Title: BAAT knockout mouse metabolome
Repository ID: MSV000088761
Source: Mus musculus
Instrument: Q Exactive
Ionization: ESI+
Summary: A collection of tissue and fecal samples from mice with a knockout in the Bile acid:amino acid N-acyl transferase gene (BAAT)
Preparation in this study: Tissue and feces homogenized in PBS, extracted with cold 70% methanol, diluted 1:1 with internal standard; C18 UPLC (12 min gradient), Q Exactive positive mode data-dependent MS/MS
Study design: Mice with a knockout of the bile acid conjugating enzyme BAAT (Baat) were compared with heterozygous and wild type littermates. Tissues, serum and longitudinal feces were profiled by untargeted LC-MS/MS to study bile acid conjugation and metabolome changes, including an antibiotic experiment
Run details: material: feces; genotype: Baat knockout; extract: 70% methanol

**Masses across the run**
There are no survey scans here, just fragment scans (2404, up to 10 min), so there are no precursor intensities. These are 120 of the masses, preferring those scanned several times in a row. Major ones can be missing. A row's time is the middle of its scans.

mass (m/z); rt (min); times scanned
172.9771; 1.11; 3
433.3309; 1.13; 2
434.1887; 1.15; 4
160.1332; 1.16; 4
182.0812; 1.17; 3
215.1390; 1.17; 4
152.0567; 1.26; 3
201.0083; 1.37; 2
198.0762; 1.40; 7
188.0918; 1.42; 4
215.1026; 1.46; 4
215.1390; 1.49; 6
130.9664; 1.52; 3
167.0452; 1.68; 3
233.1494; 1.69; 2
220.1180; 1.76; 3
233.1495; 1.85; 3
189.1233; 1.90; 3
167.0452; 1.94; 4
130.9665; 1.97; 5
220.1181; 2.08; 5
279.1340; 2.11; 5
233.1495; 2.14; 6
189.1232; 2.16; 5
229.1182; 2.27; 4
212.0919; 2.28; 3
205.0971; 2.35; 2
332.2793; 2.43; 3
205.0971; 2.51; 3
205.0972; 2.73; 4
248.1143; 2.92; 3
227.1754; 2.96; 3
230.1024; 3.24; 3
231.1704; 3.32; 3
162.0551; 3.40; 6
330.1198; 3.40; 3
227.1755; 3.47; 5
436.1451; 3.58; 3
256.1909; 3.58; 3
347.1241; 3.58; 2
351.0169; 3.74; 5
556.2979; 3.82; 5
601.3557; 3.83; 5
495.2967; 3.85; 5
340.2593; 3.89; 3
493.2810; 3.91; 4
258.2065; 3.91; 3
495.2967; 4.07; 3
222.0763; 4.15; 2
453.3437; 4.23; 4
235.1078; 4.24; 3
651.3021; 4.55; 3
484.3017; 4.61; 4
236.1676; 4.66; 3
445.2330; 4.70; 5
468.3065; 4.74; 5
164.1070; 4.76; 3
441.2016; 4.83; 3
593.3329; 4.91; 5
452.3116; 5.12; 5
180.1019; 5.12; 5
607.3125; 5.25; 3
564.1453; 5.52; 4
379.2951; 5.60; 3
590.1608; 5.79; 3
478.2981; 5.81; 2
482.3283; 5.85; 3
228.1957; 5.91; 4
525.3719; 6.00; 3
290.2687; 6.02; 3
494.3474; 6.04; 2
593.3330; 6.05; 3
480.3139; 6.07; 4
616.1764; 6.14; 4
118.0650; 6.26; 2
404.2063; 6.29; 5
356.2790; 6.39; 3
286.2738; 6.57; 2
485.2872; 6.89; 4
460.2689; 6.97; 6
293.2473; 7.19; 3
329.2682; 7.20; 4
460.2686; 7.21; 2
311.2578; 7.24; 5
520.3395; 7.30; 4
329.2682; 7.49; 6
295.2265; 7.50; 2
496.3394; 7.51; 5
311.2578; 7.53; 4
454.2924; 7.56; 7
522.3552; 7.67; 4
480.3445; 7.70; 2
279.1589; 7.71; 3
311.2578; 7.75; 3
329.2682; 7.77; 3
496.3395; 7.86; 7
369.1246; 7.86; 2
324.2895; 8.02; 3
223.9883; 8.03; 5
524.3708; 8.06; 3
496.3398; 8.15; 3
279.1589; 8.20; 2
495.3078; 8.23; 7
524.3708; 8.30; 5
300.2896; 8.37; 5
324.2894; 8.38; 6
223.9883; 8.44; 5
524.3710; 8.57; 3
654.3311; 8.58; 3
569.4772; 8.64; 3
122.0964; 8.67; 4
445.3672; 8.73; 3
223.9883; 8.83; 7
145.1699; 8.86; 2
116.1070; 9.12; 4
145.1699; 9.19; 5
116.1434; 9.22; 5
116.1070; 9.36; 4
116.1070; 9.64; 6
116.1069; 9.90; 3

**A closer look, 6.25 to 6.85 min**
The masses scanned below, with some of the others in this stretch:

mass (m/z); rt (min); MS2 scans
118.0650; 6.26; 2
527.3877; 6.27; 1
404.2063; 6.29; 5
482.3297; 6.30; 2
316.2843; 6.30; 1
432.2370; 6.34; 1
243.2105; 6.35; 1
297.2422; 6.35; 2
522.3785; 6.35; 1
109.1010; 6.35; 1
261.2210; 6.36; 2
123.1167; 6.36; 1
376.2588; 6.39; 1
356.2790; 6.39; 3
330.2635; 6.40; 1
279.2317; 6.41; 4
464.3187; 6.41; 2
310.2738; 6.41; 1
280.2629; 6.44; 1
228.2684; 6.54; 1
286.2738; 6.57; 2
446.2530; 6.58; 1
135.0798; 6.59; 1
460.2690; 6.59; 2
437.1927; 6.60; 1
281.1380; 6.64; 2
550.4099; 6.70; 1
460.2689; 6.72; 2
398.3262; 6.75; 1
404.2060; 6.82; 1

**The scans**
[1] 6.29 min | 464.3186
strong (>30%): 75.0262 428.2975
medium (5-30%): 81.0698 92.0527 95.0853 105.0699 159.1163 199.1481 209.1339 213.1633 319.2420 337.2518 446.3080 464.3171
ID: Level 3: related to the [M+H]+ ion of a known compound, CSCCNC1CCC2(C)C(C1)CC(O)C1C2CC(O)C2(C)C(C(C)CCC(=O)O)CCC12, with -H2O (-18.0106 Da). 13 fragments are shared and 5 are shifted. That gives C27H46NO3S+. Treat the relationship as a lead only.
Annotated peaks:
- 464.3171 = C27H46NO3S+ precursor
- 446.3080 = C27H44NO2S+ (loss of H2O)
- 428.2975 = C27H42NOS+ (loss of 2 H2O)
- 337.2518 = C24H33O+
- 319.2420 = C24H31+
- 213.1633 = C16H21+
- 199.1481 = C15H19+
- 159.1163 = C12H15+
- 105.0699 = C8H9+
- 95.0853 = C7H11+
- 92.0527 = C3H10NS+
- 81.0698 = C6H9+
- 75.0262 = C3H7S+

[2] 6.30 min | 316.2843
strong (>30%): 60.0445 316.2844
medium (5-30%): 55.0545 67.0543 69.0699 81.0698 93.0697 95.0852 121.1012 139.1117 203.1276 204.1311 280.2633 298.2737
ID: Ion formula C18H38NO3+; adduct and structure open.
Annotated peaks:
- 316.2844 = C18H38NO3+ precursor
- 298.2737 = C18H36NO2+ (loss of H2O)
- 280.2633 = C18H34NO+ (loss of 2 H2O)
- 139.1117 = C9H15O+
- 121.1012 = C9H13+
- 95.0852 = C7H11+
- 93.0697 = C7H9+
- 81.0698 = C6H9+
- 69.0699 = C5H9+
- 67.0543 = C5H7+
- 60.0445 = C2H6NO+
- 55.0545 = C4H7+
Structure candidates for C18H37NO3 [M+H]+, most likely first:
- 11% Prosopine, CC(O)CCCCCCCCCCC1CCC(O)C(CO)N1
- 89% other

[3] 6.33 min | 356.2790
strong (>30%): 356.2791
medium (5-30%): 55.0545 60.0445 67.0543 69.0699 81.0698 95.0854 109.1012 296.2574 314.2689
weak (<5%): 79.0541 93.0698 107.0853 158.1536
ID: Ion formula C20H38NO4+; adduct and structure open.
Annotated peaks:
- 356.2791 = C20H38NO4+ precursor
- 314.2689 = C18H36NO3+ (loss of C2H2O)
- 296.2574 = C18H34NO2+ (loss of C2H4O2)
- 158.1536 = C9H20NO+
- 109.1012 = C8H13+
- 107.0853 = C8H11+
- 95.0854 = C7H11+
- 93.0698 = C7H9+
- 81.0698 = C6H9+
- 79.0541 = C6H7+
- 69.0699 = C5H9+
- 67.0543 = C5H7+
- 60.0445 = C2H6NO+
- 55.0545 = C4H7+

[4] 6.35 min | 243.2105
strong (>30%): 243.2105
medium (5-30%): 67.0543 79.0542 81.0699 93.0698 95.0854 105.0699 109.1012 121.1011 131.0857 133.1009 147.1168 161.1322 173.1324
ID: Ion formula C18H27+; adduct and structure open.
Annotated peaks:
- 243.2105 = C18H27+ precursor
- 173.1324 = C13H17+ (loss of C5H10)
- 161.1322 = C12H17+ (loss of C6H10)
- 147.1168 = C11H15+ (loss of C7H12)
- 133.1009 = C10H13+
- 131.0857 = C10H11+
- 121.1011 = C9H13+
- 109.1012 = C8H13+
- 105.0699 = C8H9+
- 95.0854 = C7H11+
- 93.0698 = C7H9+
- 81.0699 = C6H9+
- 79.0542 = C6H7+
- 67.0543 = C5H7+

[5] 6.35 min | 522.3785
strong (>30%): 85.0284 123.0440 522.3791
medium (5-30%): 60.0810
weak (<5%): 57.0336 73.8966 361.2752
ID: C30H52NO6+; most likely C30H51NO6 as [M+H]+. No structure assigned. Class: Fatty Acyls.
Annotated peaks:
- 522.3791 = C30H52NO6+ precursor
- 123.0440 = C7H7O2+
- 85.0284 = C4H5O2+
- 60.0810 = C3H10N+
- 57.0336 = C3H5O+
Structure candidates for C30H51NO6 [M+H]+, most likely first:
- 18% C[N+](C)(C)CC(CC(=O)[O-])OC(=O)CCCCCCCCCCCCCCCCc1cc(O)cc(O)c1 (in silico)
- 3% CC(CCCCCCCCCCCCCCc1cc(O)cc(O)c1)C(=O)OC(CC(=O)[O-])C[N+](C)(C)C (in silico)
- 79% other

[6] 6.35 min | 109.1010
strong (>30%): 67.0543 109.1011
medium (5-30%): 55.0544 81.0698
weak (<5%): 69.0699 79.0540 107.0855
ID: Ion formula C8H13+; adduct and structure open.
Annotated peaks:
- 109.1011 = C8H13+ precursor
- 81.0698 = C6H9+ (loss of C2H4)
- 79.0540 = C6H7+ (loss of C2H6)
- 69.0699 = C5H9+ (loss of C3H4)
- 67.0543 = C5H7+ (loss of C3H6)
- 55.0544 = C4H7+ (loss of C4H6)

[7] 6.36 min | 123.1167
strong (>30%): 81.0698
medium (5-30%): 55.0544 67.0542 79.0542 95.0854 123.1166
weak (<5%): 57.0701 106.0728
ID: Ion formula C9H15+; adduct and structure open.
Annotated peaks:
- 123.1166 = C9H15+ precursor
- 95.0854 = C7H11+ (loss of C2H4)
- 81.0698 = C6H9+ (loss of C3H6)
- 79.0542 = C6H7+ (loss of C3H8)
- 67.0542 = C5H7+ (loss of C4H8)
- 55.0544 = C4H7+ (loss of C5H8)

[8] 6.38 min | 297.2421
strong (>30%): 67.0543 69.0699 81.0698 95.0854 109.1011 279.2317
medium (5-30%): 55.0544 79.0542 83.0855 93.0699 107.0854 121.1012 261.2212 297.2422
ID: Ion formula C18H33O3+; adduct and structure open.
Annotated peaks:
- 297.2422 = C18H33O3+ precursor
- 279.2317 = C18H31O2+ (loss of H2O)
- 261.2212 = C18H29O+ (loss of 2 H2O)
- 121.1012 = C9H13+
- 109.1011 = C8H13+
- 107.0854 = C8H11+
- 95.0854 = C7H11+
- 93.0699 = C7H9+
- 83.0855 = C6H11+
- 81.0698 = C6H9+
- 79.0542 = C6H7+
- 69.0699 = C5H9+
- 67.0543 = C5H7+
- 55.0544 = C4H7+

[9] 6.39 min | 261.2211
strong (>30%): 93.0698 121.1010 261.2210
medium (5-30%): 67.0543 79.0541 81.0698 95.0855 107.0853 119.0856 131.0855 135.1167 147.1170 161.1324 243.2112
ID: Ion formula C18H29O+; adduct and structure open.
Annotated peaks:
- 261.2210 = C18H29O+ precursor
- 243.2112 = C18H27+ (loss of H2O)
- 161.1324 = C12H17+
- 147.1170 = C11H15+
- 135.1167 = C10H15+
- 131.0855 = C10H11+
- 121.1010 = C9H13+
- 119.0856 = C9H11+
- 107.0853 = C8H11+
- 95.0855 = C7H11+
- 93.0698 = C7H9+
- 81.0698 = C6H9+
- 79.0541 = C6H7+
- 67.0543 = C5H7+

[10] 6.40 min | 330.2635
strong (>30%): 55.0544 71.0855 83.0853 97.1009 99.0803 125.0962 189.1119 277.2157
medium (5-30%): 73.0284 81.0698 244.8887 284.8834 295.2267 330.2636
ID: C18H36NO4+; most likely C18H32O4 as [M+NH4]+. No structure assigned.
Annotated peaks:
- 330.2636 = C18H36NO4+ precursor
- 295.2267 = C18H31O3+ (loss of H2O + NH3)
- 277.2157 = C18H29O2+ (loss of 2 H2O + NH3)
- 189.1119 = C9H17O4+
- 125.0962 = C8H13O+
- 99.0803 = C6H11O+
- 97.1009 = C7H13+
- 83.0853 = C6H11+
- 81.0698 = C6H9+
- 73.0284 = C3H5O2+
- 71.0855 = C5H11+
- 55.0544 = C4H7+

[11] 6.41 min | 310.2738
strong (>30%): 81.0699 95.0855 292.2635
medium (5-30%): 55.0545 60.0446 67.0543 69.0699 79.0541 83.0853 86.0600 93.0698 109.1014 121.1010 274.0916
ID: Ion formula C19H36NO2+; adduct and structure open.
Annotated peaks:
- 292.2635 = C19H34NO+ (loss of H2O)
- 121.1010 = C9H13+
- 109.1014 = C8H13+
- 95.0855 = C7H11+
- 93.0698 = C7H9+
- 86.0600 = C4H8NO+
- 83.0853 = C6H11+
- 81.0699 = C6H9+
- 79.0541 = C6H7+
- 69.0699 = C5H9+
- 67.0543 = C5H7+
- 60.0446 = C2H6NO+
- 55.0545 = C4H7+

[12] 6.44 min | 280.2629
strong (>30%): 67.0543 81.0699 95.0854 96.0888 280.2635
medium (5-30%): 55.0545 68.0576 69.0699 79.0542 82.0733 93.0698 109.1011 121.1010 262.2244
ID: Ion formula C18H34NO+; adduct and structure open.
Annotated peaks:
- 280.2635 = C18H34NO+ precursor
- 121.1010 = C9H13+
- 109.1011 = C8H13+
- 95.0854 = C7H11+
- 93.0698 = C7H9+
- 81.0699 = C6H9+
- 79.0542 = C6H7+
- 69.0699 = C5H9+
- 67.0543 = C5H7+
- 55.0545 = C4H7+

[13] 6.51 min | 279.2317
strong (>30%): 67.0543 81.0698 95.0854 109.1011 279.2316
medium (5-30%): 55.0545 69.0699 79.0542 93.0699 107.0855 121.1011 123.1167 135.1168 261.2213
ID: Ion formula C18H31O2+; adduct and structure open. Class: Fatty Acyls.
Annotated peaks:
- 279.2316 = C18H31O2+ precursor
- 261.2213 = C18H29O+ (loss of H2O)
- 135.1168 = C10H15+
- 123.1167 = C9H15+
- 121.1011 = C9H13+
- 109.1011 = C8H13+
- 107.0855 = C8H11+
- 95.0854 = C7H11+
- 93.0699 = C7H9+
- 81.0698 = C6H9+
- 79.0542 = C6H7+
- 69.0699 = C5H9+
- 67.0543 = C5H7+
- 55.0545 = C4H7+

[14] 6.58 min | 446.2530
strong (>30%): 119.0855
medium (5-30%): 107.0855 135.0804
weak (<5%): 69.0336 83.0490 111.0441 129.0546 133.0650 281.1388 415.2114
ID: C25H36NO6+; most likely C25H32O6 as [M+NH4]+. No structure assigned.
Annotated peaks:
- 415.2114 = C24H31O6+ (loss of CH5N)
- 135.0804 = C9H11O+
- 119.0855 = C9H11+
- 107.0855 = C8H11+
- 69.0336 = C4H5O+
Structure candidates for C25H32O6 [M+NH4]+, most likely first:
- 13% Cc1ccc(C2OC(C(O)CO)C3OC(c4ccc(C)c(C)c4)OC(C)C3O2)cc1C
- 9% Cc1ccc(C2OC3COC(c4ccc(C(C)C)cc4)OC3C(C(O)CO)O2)cc1C
- 5% Cc1ccc(C2OCC3OC(c4ccc(C(C)C)cc4)OC(C(O)CO)C3O2)cc1C
- 73% other

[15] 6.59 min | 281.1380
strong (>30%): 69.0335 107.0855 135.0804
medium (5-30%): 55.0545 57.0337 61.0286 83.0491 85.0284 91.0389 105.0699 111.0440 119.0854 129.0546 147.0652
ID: Ion formula C15H21O5+; adduct and structure open.
Annotated peaks:
- 147.0652 = C6H11O4+
- 135.0804 = C9H11O+
- 129.0546 = C6H9O3+
- 119.0854 = C9H11+
- 111.0440 = C6H7O2+
- 107.0855 = C8H11+
- 105.0699 = C8H9+
- 91.0389 = C3H7O3+
- 85.0284 = C4H5O2+
- 83.0491 = C5H7O+
- 69.0335 = C4H5O+
- 61.0286 = C2H5O2+
- 57.0337 = C3H5O+
- 55.0545 = C4H7+
Structure candidates for C15H22O6 [M+H-H2O]+, most likely first:
- 27% Cc1ccc(C2OC(CO)C(O)C(C(O)CO)O2)cc1C
- 9% Cc1ccc(C2OCC(O)C(C(O)C(O)CO)O2)cc1C
- 7% Cc1ccc(C2OCC(O)C(C(O)C(O)CO)O2)c(C)c1
- 57% other

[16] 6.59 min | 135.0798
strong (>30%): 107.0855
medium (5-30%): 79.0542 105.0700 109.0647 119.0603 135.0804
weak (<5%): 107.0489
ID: Ion formula C9H11O+; adduct and structure open. Class: Benzene and substituted derivatives. May be an in-source fragment.
Annotated peaks:
- 135.0804 = C9H11O+ precursor
- 109.0647 = C7H9O+ (loss of C2H2)
- 107.0855 = C8H11+ (loss of CO)
- 107.0489 = C7H7O+ (loss of C2H4)
- 105.0700 = C8H9+ (loss of CH2O)
- 79.0542 = C6H7+ (loss of C3H4O)

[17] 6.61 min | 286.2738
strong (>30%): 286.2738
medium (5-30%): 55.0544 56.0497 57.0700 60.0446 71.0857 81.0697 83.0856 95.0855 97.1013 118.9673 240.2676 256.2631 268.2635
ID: Ion formula C17H36NO2+; adduct and structure open. Class: Organooxygen compounds.
Annotated peaks:
- 286.2738 = C17H36NO2+ precursor
- 268.2635 = C17H34NO+ (loss of H2O)
- 256.2631 = C16H34NO+ (loss of CH2O)
- 240.2676 = C16H34N+ (loss of CH2O2)
- 97.1013 = C7H13+
- 95.0855 = C7H11+
- 83.0856 = C6H11+
- 81.0697 = C6H9+
- 71.0857 = C5H11+
- 60.0446 = C2H6NO+
- 57.0700 = C4H9+
- 56.0497 = C3H6N+
- 55.0544 = C4H7+

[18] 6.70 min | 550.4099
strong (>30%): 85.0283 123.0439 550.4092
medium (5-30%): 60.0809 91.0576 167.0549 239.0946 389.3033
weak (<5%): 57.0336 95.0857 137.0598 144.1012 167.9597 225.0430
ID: C32H56NO6+; most likely C32H55NO6 as [M+H]+. No structure assigned. Class: Fatty Acyls.
Annotated peaks:
- 550.4092 = C32H56NO6+ precursor
- 167.0549 = C5H11O6+
- 144.1012 = C7H14NO2+
- 123.0439 = C7H7O2+
- 95.0857 = C7H11+
- 85.0283 = C4H5O2+
- 60.0809 = C3H10N+
Structure candidates for C32H55NO6 [M+H]+, most likely first:
- 23% C[N+](C)(C)CC(CC(=O)[O-])OC(=O)CCCCCCCCCCCCCCCCCCc1cc(O)cc(O)c1 (in silico)
- 77% other

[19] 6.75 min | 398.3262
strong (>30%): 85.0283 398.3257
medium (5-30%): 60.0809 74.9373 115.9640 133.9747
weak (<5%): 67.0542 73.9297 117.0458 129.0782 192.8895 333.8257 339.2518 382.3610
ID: Level 3: CAR 16:1 | C23H43NO4 | [M+H]+. The chain is known only by its carbons and double bonds.
Annotated peaks:
- 398.3257 = C23H44NO4+ precursor
- 85.0283 = C4H5O2+
- 67.0542 = C5H7+
- 60.0809 = C3H10N+

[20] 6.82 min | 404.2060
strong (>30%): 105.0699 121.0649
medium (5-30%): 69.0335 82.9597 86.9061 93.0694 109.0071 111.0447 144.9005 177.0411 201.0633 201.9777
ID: C22H30NO6+; most likely C22H26O6 as [M+NH4]+. No structure assigned.
Annotated peaks:
- 121.0649 = C8H9O+
- 111.0447 = C6H7O2+
- 105.0699 = C8H9+
- 93.0694 = C7H9+
- 69.0335 = C4H5O+
Structure candidates for C22H26O6 [M+NH4]+, most likely first:
- 47% Cc1ccc(C2OC3COC(c4ccc(C)cc4)OC3C(C(O)CO)O2)cc1
- 9% Cc1ccc(C2OCC(C(O)C(O)C3COC(c4ccc(C)cc4)O3)O2)cc1
- 4% Cc1ccccc1C1OC2COC(c3ccccc3C)OC2C(C(O)CO)O1
- 3% Cc1ccc(C2OCC(C3OC(c4ccc(C)cc4)OC3C(O)CO)O2)cc1
- 37% other

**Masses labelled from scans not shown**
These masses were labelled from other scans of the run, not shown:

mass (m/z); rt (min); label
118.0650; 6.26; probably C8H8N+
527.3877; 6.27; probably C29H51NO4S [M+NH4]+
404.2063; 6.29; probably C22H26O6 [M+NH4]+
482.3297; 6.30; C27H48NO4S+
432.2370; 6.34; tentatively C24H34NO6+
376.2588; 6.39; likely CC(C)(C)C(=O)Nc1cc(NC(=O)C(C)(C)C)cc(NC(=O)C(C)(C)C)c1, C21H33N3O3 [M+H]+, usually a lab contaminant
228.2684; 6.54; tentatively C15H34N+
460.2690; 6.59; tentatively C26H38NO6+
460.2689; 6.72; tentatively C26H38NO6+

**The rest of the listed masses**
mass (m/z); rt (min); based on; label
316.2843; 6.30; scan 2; C18H38NO3+
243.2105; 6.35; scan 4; C18H27+
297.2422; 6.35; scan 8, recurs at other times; C18H33O3+ (perhaps background, or a peak's tail)
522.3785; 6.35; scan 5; probably C30H51NO6 [M+H]+
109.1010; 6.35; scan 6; C8H13+
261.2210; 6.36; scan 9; C18H29O+
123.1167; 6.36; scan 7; C9H15+
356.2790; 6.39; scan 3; C20H38NO4+
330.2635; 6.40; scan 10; probably C18H32O4 [M+NH4]+
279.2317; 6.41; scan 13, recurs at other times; C18H31O2+ (perhaps background, or a peak's tail)
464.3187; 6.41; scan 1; C27H46NO3S+
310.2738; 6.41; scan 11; C19H36NO2+
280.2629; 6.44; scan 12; C18H34NO+
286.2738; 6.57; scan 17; C17H36NO2+
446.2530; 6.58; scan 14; probably C25H32O6 [M+NH4]+
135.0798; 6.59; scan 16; C9H11O+
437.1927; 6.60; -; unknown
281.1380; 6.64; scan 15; C15H21O5+
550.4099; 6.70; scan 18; probably C32H55NO6 [M+H]+
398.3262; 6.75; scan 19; CAR 16:1, C23H43NO4 [M+H]+
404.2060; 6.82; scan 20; probably C22H26O6 [M+NH4]+